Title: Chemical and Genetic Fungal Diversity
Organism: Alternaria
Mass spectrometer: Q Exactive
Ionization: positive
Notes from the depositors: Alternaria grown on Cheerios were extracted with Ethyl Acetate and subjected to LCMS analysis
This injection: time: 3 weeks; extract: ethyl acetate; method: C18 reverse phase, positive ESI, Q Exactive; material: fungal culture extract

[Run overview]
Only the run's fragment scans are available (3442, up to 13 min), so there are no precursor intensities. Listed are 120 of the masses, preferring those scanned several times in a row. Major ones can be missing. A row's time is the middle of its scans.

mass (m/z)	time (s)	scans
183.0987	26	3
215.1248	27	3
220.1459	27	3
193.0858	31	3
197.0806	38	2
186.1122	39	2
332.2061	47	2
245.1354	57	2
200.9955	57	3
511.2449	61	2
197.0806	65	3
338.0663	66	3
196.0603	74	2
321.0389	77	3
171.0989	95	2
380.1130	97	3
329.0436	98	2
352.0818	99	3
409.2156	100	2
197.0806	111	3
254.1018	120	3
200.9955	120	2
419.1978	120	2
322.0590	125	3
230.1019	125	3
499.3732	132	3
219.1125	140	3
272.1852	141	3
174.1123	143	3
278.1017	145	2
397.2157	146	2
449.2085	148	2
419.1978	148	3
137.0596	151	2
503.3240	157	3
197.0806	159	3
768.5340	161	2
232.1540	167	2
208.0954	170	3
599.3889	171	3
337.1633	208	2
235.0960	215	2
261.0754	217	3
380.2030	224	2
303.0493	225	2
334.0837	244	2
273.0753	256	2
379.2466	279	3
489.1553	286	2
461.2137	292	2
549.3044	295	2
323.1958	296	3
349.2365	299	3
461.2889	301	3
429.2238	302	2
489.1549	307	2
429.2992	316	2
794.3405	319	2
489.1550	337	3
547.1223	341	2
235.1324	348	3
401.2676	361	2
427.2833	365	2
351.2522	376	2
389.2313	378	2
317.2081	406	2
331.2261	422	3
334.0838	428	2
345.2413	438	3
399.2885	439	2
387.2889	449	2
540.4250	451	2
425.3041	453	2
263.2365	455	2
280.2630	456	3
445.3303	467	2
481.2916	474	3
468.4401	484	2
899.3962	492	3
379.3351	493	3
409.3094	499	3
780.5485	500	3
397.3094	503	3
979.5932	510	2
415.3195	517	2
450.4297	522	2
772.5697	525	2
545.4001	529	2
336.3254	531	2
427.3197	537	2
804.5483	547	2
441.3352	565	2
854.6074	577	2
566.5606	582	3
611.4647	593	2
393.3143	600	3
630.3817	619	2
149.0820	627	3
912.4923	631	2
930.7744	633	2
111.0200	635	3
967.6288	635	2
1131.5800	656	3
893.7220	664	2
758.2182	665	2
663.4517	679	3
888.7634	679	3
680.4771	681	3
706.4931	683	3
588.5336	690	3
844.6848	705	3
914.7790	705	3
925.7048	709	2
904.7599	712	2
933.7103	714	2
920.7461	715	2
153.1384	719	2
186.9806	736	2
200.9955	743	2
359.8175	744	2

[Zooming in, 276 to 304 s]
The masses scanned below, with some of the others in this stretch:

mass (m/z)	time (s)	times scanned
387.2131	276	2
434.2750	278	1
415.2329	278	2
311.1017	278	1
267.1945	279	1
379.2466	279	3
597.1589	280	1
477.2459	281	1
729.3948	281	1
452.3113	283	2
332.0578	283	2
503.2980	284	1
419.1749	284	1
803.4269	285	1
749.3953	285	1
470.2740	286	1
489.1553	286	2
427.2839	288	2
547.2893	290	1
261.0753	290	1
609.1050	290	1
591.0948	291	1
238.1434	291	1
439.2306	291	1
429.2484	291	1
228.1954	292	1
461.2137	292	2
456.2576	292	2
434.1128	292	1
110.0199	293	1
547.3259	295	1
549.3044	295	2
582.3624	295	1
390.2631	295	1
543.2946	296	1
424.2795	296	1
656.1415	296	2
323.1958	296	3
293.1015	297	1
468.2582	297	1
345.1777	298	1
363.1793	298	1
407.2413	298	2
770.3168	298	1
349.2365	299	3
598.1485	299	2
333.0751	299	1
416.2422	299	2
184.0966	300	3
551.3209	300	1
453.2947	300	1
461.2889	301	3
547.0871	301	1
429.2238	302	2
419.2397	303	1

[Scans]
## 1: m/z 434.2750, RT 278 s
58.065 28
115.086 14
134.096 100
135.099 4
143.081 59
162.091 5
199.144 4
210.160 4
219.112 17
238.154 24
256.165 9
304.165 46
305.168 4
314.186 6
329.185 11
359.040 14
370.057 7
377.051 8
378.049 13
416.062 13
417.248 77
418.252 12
Ion C22H36N5O4+, likely [M+NH4]+ of C22H32N4O4; structure open. (p = 0.99). Likely class: Carboxylic acids and derivatives.
Peak assignments: m/z 417.248 C22H33N4O4+ | m/z 329.185 C19H25N2O3+ | m/z 314.186 C18H24N3O2+ | m/z 304.165 C16H22N3O3+ | m/z 256.165 C12H22N3O3+ | m/z 238.154 C12H20N3O2+ | m/z 219.112 C12H15N2O2+ | m/z 210.160 C11H20N3O+ | m/z 199.144 C10H19N2O2+ | m/z 162.091 C10H12NO+ | m/z 143.081 C6H11N2O2+ | m/z 134.096 C9H12N+ | m/z 115.086 C5H11N2O+ | m/z 58.065 C3H8N+

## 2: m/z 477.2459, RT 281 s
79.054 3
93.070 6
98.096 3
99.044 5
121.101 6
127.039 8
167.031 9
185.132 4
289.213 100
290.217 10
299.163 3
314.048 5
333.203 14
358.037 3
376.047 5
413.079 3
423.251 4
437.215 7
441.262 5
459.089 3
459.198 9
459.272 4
Ion C24H38NaO8+, likely [M+Na]+ of C24H38O8; structure open. (p = 0.95).
Peak assignments: m/z 333.203 C18H30NaO4+ | m/z 289.213 C17H30NaO2+ | m/z 167.031 C6H8NaO4+ | m/z 127.039 C6H7O3+ | m/z 121.101 C9H13+ | m/z 99.044 C5H7O2+ | m/z 93.070 C7H9+

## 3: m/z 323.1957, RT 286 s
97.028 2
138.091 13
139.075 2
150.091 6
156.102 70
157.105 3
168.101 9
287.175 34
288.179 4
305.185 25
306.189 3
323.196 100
Tentative composition C17H27N2O4+. (p = 0.82).
Peak assignments: m/z 323.196 precursor | m/z 305.185 C17H25N2O3+ | m/z 287.175 C17H23N2O2+ | m/z 168.101 C9H14NO2+ | m/z 156.102 C8H14NO2+ | m/z 150.091 C9H12NO+ | m/z 138.091 C8H12NO+

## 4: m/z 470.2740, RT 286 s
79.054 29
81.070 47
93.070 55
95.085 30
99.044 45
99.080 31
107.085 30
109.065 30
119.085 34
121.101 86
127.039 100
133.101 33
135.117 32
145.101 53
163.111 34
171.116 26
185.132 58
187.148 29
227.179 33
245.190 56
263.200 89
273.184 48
Ion C24H40NO8+, likely [M+NH4]+ of C24H36O8; structure open. (p = 0.99).
Peak assignments: m/z 273.184 C18H25O2+ | m/z 263.200 C17H27O2+ | m/z 245.190 C17H25O+ | m/z 227.179 C17H23+ | m/z 187.148 C14H19+ | m/z 185.132 C14H17+ | m/z 171.116 C13H15+ | m/z 163.111 C11H15O+ | m/z 145.101 C11H13+ | m/z 135.117 C10H15+ | m/z 133.101 C10H13+ | m/z 127.039 C6H7O3+ | m/z 121.101 C9H13+ | m/z 119.085 C9H11+ | m/z 109.065 C7H9O+ | m/z 107.085 C8H11+ | m/z 99.080 C6H11O+ | m/z 99.044 C5H7O2+ | m/z 95.085 C7H11+ | m/z 93.070 C7H9+ | m/z 81.070 C6H9+ | m/z 79.054 C6H7+

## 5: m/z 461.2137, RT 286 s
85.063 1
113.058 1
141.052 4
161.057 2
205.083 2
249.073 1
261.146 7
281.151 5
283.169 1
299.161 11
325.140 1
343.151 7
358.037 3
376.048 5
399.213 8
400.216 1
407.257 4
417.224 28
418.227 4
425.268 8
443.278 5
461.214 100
Ion C23H34NaO8+, likely [M+Na]+ of C23H34O8; structure open. (p = 0.99).
Possible structures for C23H34O8 [M+Na]+ (probability): Ascospiroketal B, CC(CC=CC=CC1CCC2(CC3OC(=O)C(C)(CO)C3O2)O1)OC(=O)C(C)C(C)O 0.09 | Ascospiroketal A, CC(CC=CC=CC1CCC2(CC3OCC(C)(C(=O)O)C3O2)O1)OC(=O)C(C)C(C)O 0.07 | none of these 0.84
Peak assignments: m/z 461.214 precursor | m/z 417.224 C22H34NaO6+ | m/z 399.213 C22H32NaO5+ | m/z 343.151 C18H24NaO5+ | m/z 325.140 C18H22NaO4+ | m/z 299.161 C17H24NaO3+ | m/z 283.169 C19H23O2+ | m/z 281.151 C17H22NaO2+ | m/z 261.146 C14H22NaO3+ | m/z 249.073 C11H14NaO5+ | m/z 205.083 C10H14NaO3+ | m/z 161.057 C8H10NaO2+ | m/z 141.052 C5H10NaO3+ | m/z 113.058 C4H10NaO2+

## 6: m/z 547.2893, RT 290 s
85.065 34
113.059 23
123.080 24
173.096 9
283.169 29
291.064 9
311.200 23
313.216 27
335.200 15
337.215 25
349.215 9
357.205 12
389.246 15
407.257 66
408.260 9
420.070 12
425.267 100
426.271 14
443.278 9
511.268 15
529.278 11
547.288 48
Tentative composition C30H43O9+. (p = 0.59).
Peak assignments: m/z 547.288 precursor | m/z 529.278 C30H41O8+ | m/z 511.268 C30H39O7+ | m/z 443.278 C27H39O5+ | m/z 425.267 C27H37O4+ | m/z 407.257 C27H35O3+ | m/z 389.246 C27H33O2+ | m/z 357.205 C22H29O4+ | m/z 349.215 C24H29O2+ | m/z 337.215 C23H29O2+ | m/z 335.200 C23H27O2+ | m/z 313.216 C21H29O2+ | m/z 311.200 C21H27O2+ | m/z 291.064 C18H11O4+ | m/z 283.169 C19H23O2+ | m/z 173.096 C12H13O+ | m/z 123.080 C8H11O+ | m/z 113.059 C6H9O2+ | m/z 85.065 C5H9O+

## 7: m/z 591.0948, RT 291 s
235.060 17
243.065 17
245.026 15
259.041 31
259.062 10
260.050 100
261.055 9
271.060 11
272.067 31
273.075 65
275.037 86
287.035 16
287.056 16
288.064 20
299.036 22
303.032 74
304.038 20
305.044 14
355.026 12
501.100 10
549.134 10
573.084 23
Tentative composition C30H23O11S+. (p = 0.77).
Peak assignments: m/z 573.084 C30H21O10S+ | m/z 501.100 C28H21O7S+ | m/z 355.026 C18H11O6S+ | m/z 304.038 C15H12O5S+• | m/z 303.032 C15H11O5S+ | m/z 299.036 C16H11O4S+ | m/z 275.037 C14H11O4S+ | m/z 273.075 C15H13O5+ | m/z 272.067 C15H12O5+• | m/z 271.060 C15H11O5+ | m/z 260.050 C14H12O3S+• | m/z 259.041 C14H11O3S+ | m/z 245.026 C13H9O3S+ | m/z 243.065 C14H11O4+ | m/z 235.060 C12H11O5+

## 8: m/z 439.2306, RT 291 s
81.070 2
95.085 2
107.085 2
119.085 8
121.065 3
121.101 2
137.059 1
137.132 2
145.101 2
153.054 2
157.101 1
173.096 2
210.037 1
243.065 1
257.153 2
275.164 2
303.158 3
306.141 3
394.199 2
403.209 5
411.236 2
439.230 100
Elutes with scan 5, and the two masses fit one molecule, C23H34O8, as [M+Na]+ there and [M+H]+ here. Going by this scan only: Losses from the precursor: CO to 411.236, 2 H2O to 403.209. Fragments with one fitting formula: 157.101 C12H13+, 153.054 C8H9O3+, 145.101 C11H13+, 137.132 C10H17+, 121.101 C9H13+, 121.065 C8H9O+, 119.085 C9H11+, 107.085 C8H11+, 95.085 C7H11+, 81.070 C6H9+.

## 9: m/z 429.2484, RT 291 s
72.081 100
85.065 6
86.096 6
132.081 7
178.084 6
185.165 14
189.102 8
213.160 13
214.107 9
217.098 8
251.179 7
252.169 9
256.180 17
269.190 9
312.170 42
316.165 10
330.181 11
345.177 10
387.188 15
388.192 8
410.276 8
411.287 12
Ion C23H33N4O4+, likely [M+H]+ of C23H32N4O4; structure open. (p = 0.76). Likely class: Carboxylic acids and derivatives.
Possible structures for C23H32N4O4 [M+H]+ (probability): CCC1C(=O)NC(CC(C)C)C(=O)N(C)C(=Cc2ccccc2)C(=O)NCC(=O)N1C (in silico) 0.10 | none of these 0.90
Peak assignments: m/z 330.181 C18H24N3O3+ | m/z 316.165 C17H22N3O3+ | m/z 312.170 C18H22N3O2+ | m/z 269.190 C19H25O+ | m/z 256.180 C16H22N3+ | m/z 252.169 C13H22N3O2+ | m/z 251.179 C19H23+ | m/z 217.098 C12H13N2O2+ | m/z 214.107 C10H16NO4+ | m/z 213.160 C11H21N2O2+ | m/z 189.102 C11H13N2O+ | m/z 185.165 C10H21N2O+ | m/z 132.081 C9H10N+ | m/z 86.096 C5H12N+ | m/z 85.065 C5H9O+ | m/z 72.081 C4H10N+

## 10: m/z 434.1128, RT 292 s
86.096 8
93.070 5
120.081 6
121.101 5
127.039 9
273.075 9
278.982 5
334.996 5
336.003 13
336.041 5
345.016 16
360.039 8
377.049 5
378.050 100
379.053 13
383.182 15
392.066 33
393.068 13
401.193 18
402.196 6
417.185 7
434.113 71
Losses from the precursor: C3H6 to 392.066, C4H8 to 378.050. Fragments with one fitting formula: 127.039 C6H7O3+, 120.081 C8H10N+, 86.096 C5H12N+.

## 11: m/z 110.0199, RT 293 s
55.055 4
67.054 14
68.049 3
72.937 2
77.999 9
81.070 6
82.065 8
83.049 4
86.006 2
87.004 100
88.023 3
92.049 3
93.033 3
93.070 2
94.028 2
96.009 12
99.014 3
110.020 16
Not annotated.

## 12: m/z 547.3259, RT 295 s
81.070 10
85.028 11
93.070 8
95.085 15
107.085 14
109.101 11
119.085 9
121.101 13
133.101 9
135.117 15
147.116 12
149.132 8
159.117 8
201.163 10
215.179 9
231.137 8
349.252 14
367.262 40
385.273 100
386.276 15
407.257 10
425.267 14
Ion C31H47O8+, likely [M+H]+ of C31H46O8; structure open. (p = 0.85).
Peak assignments: m/z 425.267 C27H37O4+ | m/z 385.273 C25H37O3+ | m/z 367.262 C25H35O2+ | m/z 349.252 C25H33O+ | m/z 231.137 C15H19O2+ | m/z 215.179 C16H23+ | m/z 201.163 C15H21+ | m/z 159.117 C12H15+ | m/z 149.132 C11H17+ | m/z 147.116 C11H15+ | m/z 135.117 C10H15+ | m/z 133.101 C10H13+ | m/z 121.101 C9H13+ | m/z 119.085 C9H11+ | m/z 109.101 C8H13+ | m/z 107.085 C8H11+ | m/z 95.085 C7H11+ | m/z 93.070 C7H9+ | m/z 85.028 C4H5O2+ | m/z 81.070 C6H9+

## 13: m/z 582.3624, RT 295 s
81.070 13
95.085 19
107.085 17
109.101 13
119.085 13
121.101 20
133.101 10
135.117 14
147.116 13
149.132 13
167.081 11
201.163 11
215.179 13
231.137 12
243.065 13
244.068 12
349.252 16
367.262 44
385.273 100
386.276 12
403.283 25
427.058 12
Ion C31H52NO9+, likely [M+NH4]+ of C31H48O9; structure open. (p = 0.92).
Peak assignments: m/z 403.283 C25H39O4+ | m/z 385.273 C25H37O3+ | m/z 243.065 C14H11O4+ | m/z 231.137 C15H19O2+ | m/z 215.179 C16H23+ | m/z 201.163 C15H21+ | m/z 149.132 C11H17+ | m/z 147.116 C11H15+ | m/z 135.117 C10H15+ | m/z 133.101 C10H13+ | m/z 121.101 C9H13+ | m/z 119.085 C9H11+ | m/z 109.101 C8H13+ | m/z 107.085 C8H11+ | m/z 95.085 C7H11+ | m/z 81.070 C6H9+

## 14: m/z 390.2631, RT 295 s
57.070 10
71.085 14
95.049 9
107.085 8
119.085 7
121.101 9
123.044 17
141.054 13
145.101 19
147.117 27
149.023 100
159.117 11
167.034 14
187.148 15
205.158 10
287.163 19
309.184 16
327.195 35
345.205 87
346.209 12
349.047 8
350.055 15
Ion C23H36NO4+, likely [M+NH4]+ of C23H32O4; structure open. (p = 0.95).
Peak assignments: m/z 345.205 C21H29O4+ | m/z 327.195 C21H27O3+ | m/z 309.184 C21H25O2+ | m/z 287.163 C18H23O3+ | m/z 205.158 C14H21O+ | m/z 187.148 C14H19+ | m/z 167.034 C8H7O4+ | m/z 159.117 C12H15+ | m/z 149.023 C8H5O3+ | m/z 147.117 C11H15+ | m/z 145.101 C11H13+ | m/z 141.054 C7H9O3+ | m/z 123.044 C7H7O2+ | m/z 121.101 C9H13+ | m/z 119.085 C9H11+ | m/z 107.085 C8H11+ | m/z 95.049 C6H7O+ | m/z 71.085 C5H11+ | m/z 57.070 C4H9+

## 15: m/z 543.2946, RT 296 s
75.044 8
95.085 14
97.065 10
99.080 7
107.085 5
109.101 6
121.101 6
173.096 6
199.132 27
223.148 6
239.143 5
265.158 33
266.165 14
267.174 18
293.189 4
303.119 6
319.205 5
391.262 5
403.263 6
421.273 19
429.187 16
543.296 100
Tentative formulas, best first: C31H43O8+ 0.89. Assuming C31H43O8+: assigned product ions: 421.273 C28H37O3+, 403.263 C28H35O2+, 391.262 C27H35O2+, 319.205 C23H27O+, 293.189 C21H25O+, 267.174 C19H23O+, 265.158 C19H21O+, 239.143 C17H19O+, 223.148 C17H19+, 199.132 C11H19O3+, 173.096 C12H13O+, 121.101 C9H13+, 109.101 C8H13+, 107.085 C8H11+, 99.080 C6H11O+, 97.065 C6H9O+, 95.085 C7H11+, 75.044 C3H7O2+.

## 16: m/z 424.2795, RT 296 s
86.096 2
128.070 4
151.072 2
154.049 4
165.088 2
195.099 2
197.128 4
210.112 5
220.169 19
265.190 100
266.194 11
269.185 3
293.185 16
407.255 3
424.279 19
Ion C22H38N3O5+, likely [M+H]+ of C22H37N3O5; structure open. (p = 0.75). Likely class: Carboxylic acids and derivatives.
Peak assignments: m/z 424.279 precursor | m/z 293.185 C16H25N2O3+ | m/z 265.190 C15H25N2O2+ | m/z 220.169 C14H22NO+ | m/z 210.112 C11H16NO3+ | m/z 197.128 C10H17N2O2+ | m/z 154.049 C7H8NO3+

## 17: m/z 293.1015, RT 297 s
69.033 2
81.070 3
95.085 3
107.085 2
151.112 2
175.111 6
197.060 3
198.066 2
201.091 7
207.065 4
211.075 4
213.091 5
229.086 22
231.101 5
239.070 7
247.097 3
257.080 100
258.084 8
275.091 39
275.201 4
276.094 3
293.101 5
C15H16O6, [M+H]+: Altenuene or an isomer (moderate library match). COc1cc(O)c2c(c1)C1=CC(O)C(O)CC1(C)OC2=O. Class: Benzopyrans.
Peak assignments: m/z 293.101 precursor | m/z 275.091 C15H15O5+ | m/z 257.080 C15H13O4+ | m/z 247.097 C14H15O4+ | m/z 239.070 C15H11O3+ | m/z 231.101 C14H15O3+ | m/z 229.086 C14H13O3+ | m/z 213.091 C14H13O2+ | m/z 69.033 C4H5O+

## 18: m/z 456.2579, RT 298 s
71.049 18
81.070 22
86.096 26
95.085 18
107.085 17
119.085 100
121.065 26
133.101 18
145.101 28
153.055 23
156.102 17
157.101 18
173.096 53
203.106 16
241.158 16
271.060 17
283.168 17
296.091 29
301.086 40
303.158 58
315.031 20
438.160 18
Elutes with scan 5, and together they fit one molecule, C23H34O8, as [M+Na]+ there and [M+NH4]+ here. So this ion is probably C23H38NO8+.
Peak assignments: m/z 241.158 C17H21O+ | m/z 203.106 C13H15O2+ | m/z 173.096 C12H13O+ | m/z 157.101 C12H13+ | m/z 156.102 C8H14NO2+ | m/z 153.055 C8H9O3+ | m/z 145.101 C11H13+ | m/z 133.101 C10H13+ | m/z 121.065 C8H9O+ | m/z 119.085 C9H11+ | m/z 107.085 C8H11+ | m/z 95.085 C7H11+ | m/z 81.070 C6H9+ | m/z 71.049 C4H7O+

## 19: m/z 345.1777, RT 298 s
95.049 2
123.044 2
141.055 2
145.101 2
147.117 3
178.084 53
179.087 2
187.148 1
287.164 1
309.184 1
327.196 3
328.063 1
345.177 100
Tentative composition C17H26N2NaO4+. This ion alone may not settle the call. (p = 0.81).
Peak assignments: m/z 345.177 precursor | m/z 178.084 C8H13NNaO2+ | m/z 147.117 C11H15+ | m/z 145.101 C11H13+

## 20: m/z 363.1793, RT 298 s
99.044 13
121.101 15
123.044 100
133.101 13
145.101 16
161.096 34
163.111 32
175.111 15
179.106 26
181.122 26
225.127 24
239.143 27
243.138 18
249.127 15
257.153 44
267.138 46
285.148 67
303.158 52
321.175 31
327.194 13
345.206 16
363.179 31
Ion C20H27O6+, likely [M+H]+ of C20H26O6; structure open. (p = 0.95).
Peak assignments: m/z 363.179 precursor | m/z 303.158 C18H23O4+ | m/z 285.148 C18H21O3+ | m/z 267.138 C18H19O2+ | m/z 257.153 C17H21O2+ | m/z 249.127 C18H17O+ | m/z 243.138 C16H19O2+ | m/z 239.143 C17H19O+ | m/z 225.127 C16H17O+ | m/z 181.122 C11H17O2+ | m/z 179.106 C11H15O2+ | m/z 175.111 C12H15O+ | m/z 163.111 C11H15O+ | m/z 161.096 C11H13O+ | m/z 145.101 C11H13+ | m/z 133.101 C10H13+ | m/z 123.044 C7H7O2+ | m/z 121.101 C9H13+ | m/z 99.044 C5H7O2+

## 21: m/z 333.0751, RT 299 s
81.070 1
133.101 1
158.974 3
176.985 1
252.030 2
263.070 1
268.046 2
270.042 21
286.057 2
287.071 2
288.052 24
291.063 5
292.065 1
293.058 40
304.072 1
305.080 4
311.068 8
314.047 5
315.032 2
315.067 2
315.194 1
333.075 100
Tentative composition C20H13O5+. This scan alone may not settle the call.

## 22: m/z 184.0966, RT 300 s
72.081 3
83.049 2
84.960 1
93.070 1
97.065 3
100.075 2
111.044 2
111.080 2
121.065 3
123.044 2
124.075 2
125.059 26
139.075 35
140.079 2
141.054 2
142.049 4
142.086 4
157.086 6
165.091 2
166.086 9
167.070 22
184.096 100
Ion C9H14NO3+, likely [M+H]+ of C9H13NO3; structure open. (p = 0.92).
Possible structures for C9H13NO3 [M+H]+ (probability): 3-Aipta, CC(=O)C1=C(O)C(C(C)C)NC1=O 0.15 | none of these 0.85
Peak assignments: m/z 184.096 precursor | m/z 167.070 C9H11O3+ | m/z 166.086 C9H12NO2+ | m/z 157.086 C8H13O3+ | m/z 142.086 C7H12NO2+ | m/z 142.049 C6H8NO3+ | m/z 141.054 C7H9O3+ | m/z 139.075 C8H11O2+ | m/z 125.059 C7H9O2+ | m/z 124.075 C7H10NO+ | m/z 123.044 C7H7O2+ | m/z 121.065 C8H9O+ | m/z 111.080 C7H11O+ | m/z 111.044 C6H7O2+ | m/z 100.075 C5H10NO+ | m/z 97.065 C6H9O+ | m/z 83.049 C5H7O+ | m/z 72.081 C4H10N+

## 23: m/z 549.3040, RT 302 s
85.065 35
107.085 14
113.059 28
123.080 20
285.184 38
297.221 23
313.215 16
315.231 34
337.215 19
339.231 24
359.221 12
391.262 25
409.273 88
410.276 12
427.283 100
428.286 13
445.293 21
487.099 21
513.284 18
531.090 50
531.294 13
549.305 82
Ion C30H45O9+, likely [M+H]+ of C30H44O9; structure open. (p = 0.80).
Peak assignments: m/z 549.305 precursor | m/z 531.294 C30H43O8+ | m/z 513.284 C30H41O7+ | m/z 445.293 C27H41O5+ | m/z 427.283 C27H39O4+ | m/z 409.273 C27H37O3+ | m/z 391.262 C27H35O2+ | m/z 359.221 C22H31O4+ | m/z 339.231 C23H31O2+ | m/z 337.215 C23H29O2+ | m/z 315.231 C21H31O2+ | m/z 313.215 C21H29O2+ | m/z 297.221 C21H29O+ | m/z 285.184 C19H25O2+ | m/z 123.080 C8H11O+ | m/z 113.059 C6H9O2+ | m/z 107.085 C8H11+ | m/z 85.065 C5H9O+

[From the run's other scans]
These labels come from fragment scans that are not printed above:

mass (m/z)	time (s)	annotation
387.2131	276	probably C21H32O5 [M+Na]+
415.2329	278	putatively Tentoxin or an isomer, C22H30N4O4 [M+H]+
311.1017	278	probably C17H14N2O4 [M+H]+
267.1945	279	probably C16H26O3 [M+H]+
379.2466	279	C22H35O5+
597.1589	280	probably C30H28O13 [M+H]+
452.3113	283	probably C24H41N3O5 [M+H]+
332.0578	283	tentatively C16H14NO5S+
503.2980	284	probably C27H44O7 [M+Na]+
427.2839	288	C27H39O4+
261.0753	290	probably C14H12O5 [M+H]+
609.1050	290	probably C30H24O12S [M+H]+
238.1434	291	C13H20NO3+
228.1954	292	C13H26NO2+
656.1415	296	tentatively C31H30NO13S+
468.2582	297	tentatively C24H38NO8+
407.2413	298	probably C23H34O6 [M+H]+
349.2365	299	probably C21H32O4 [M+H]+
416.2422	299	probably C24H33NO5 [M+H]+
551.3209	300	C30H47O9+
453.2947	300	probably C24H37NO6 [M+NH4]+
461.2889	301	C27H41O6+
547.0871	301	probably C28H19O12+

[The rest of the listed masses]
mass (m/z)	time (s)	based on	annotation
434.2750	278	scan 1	probably C22H32N4O4 [M+NH4]+
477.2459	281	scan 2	probably C24H38O8 [M+Na]+
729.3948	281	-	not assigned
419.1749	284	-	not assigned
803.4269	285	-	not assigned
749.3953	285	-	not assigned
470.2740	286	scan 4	probably C24H36O8 [M+NH4]+
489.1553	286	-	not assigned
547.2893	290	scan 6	tentatively C30H43O9+
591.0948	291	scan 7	tentatively C30H23O11S+
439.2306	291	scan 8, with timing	probably [M+H]+ of the molecule that gives 461.2137 (C23H34O8)
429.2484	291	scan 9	probably C23H32N4O4 [M+H]+
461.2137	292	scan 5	probably C23H34O8 [M+Na]+
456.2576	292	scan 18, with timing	probably [M+NH4]+ of the molecule that gives 461.2137 (C23H34O8)
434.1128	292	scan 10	not assigned
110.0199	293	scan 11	not assigned
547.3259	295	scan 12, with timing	probably [M+H-H2O]+ of the molecule that gives 582.3624 (C31H48O9)
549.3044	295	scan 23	probably C30H44O9 [M+H]+
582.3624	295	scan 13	probably C31H48O9 [M+NH4]+
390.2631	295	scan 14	probably C23H32O4 [M+NH4]+
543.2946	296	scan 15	not assigned
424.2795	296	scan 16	probably C22H37N3O5 [M+H]+
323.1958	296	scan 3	tentatively C17H27N2O4+
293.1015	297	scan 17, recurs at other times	tentatively Altenuene or an isomer, C15H16O6 [M+H]+ (perhaps background, or a peak's tail)
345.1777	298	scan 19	tentatively C17H26N2NaO4+
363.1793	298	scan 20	probably C20H26O6 [M+H]+
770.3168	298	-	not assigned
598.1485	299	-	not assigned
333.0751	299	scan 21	tentatively C20H13O5+
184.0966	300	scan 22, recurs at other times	probably C9H13NO3 [M+H]+ (perhaps background, or a peak's tail)
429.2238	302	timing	probably [M+Na]+ of the molecule that gives 407.2413 (C23H34O6)
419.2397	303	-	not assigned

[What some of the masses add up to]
- At 292 s, 3 masses probably come from one molecule, C23H34O8: 461.2137 [M+Na]+, 439.2306 [M+H]+ and 456.2576 [M+NH4]+.
- At 295 s, 2 masses probably come from one molecule, C31H48O9: 582.3624 [M+NH4]+ and 547.3259 [M+H-H2O]+.
- At 298 s, 2 masses probably come from one molecule, C23H34O6: 407.2413 [M+H]+ and 429.2238 [M+Na]+.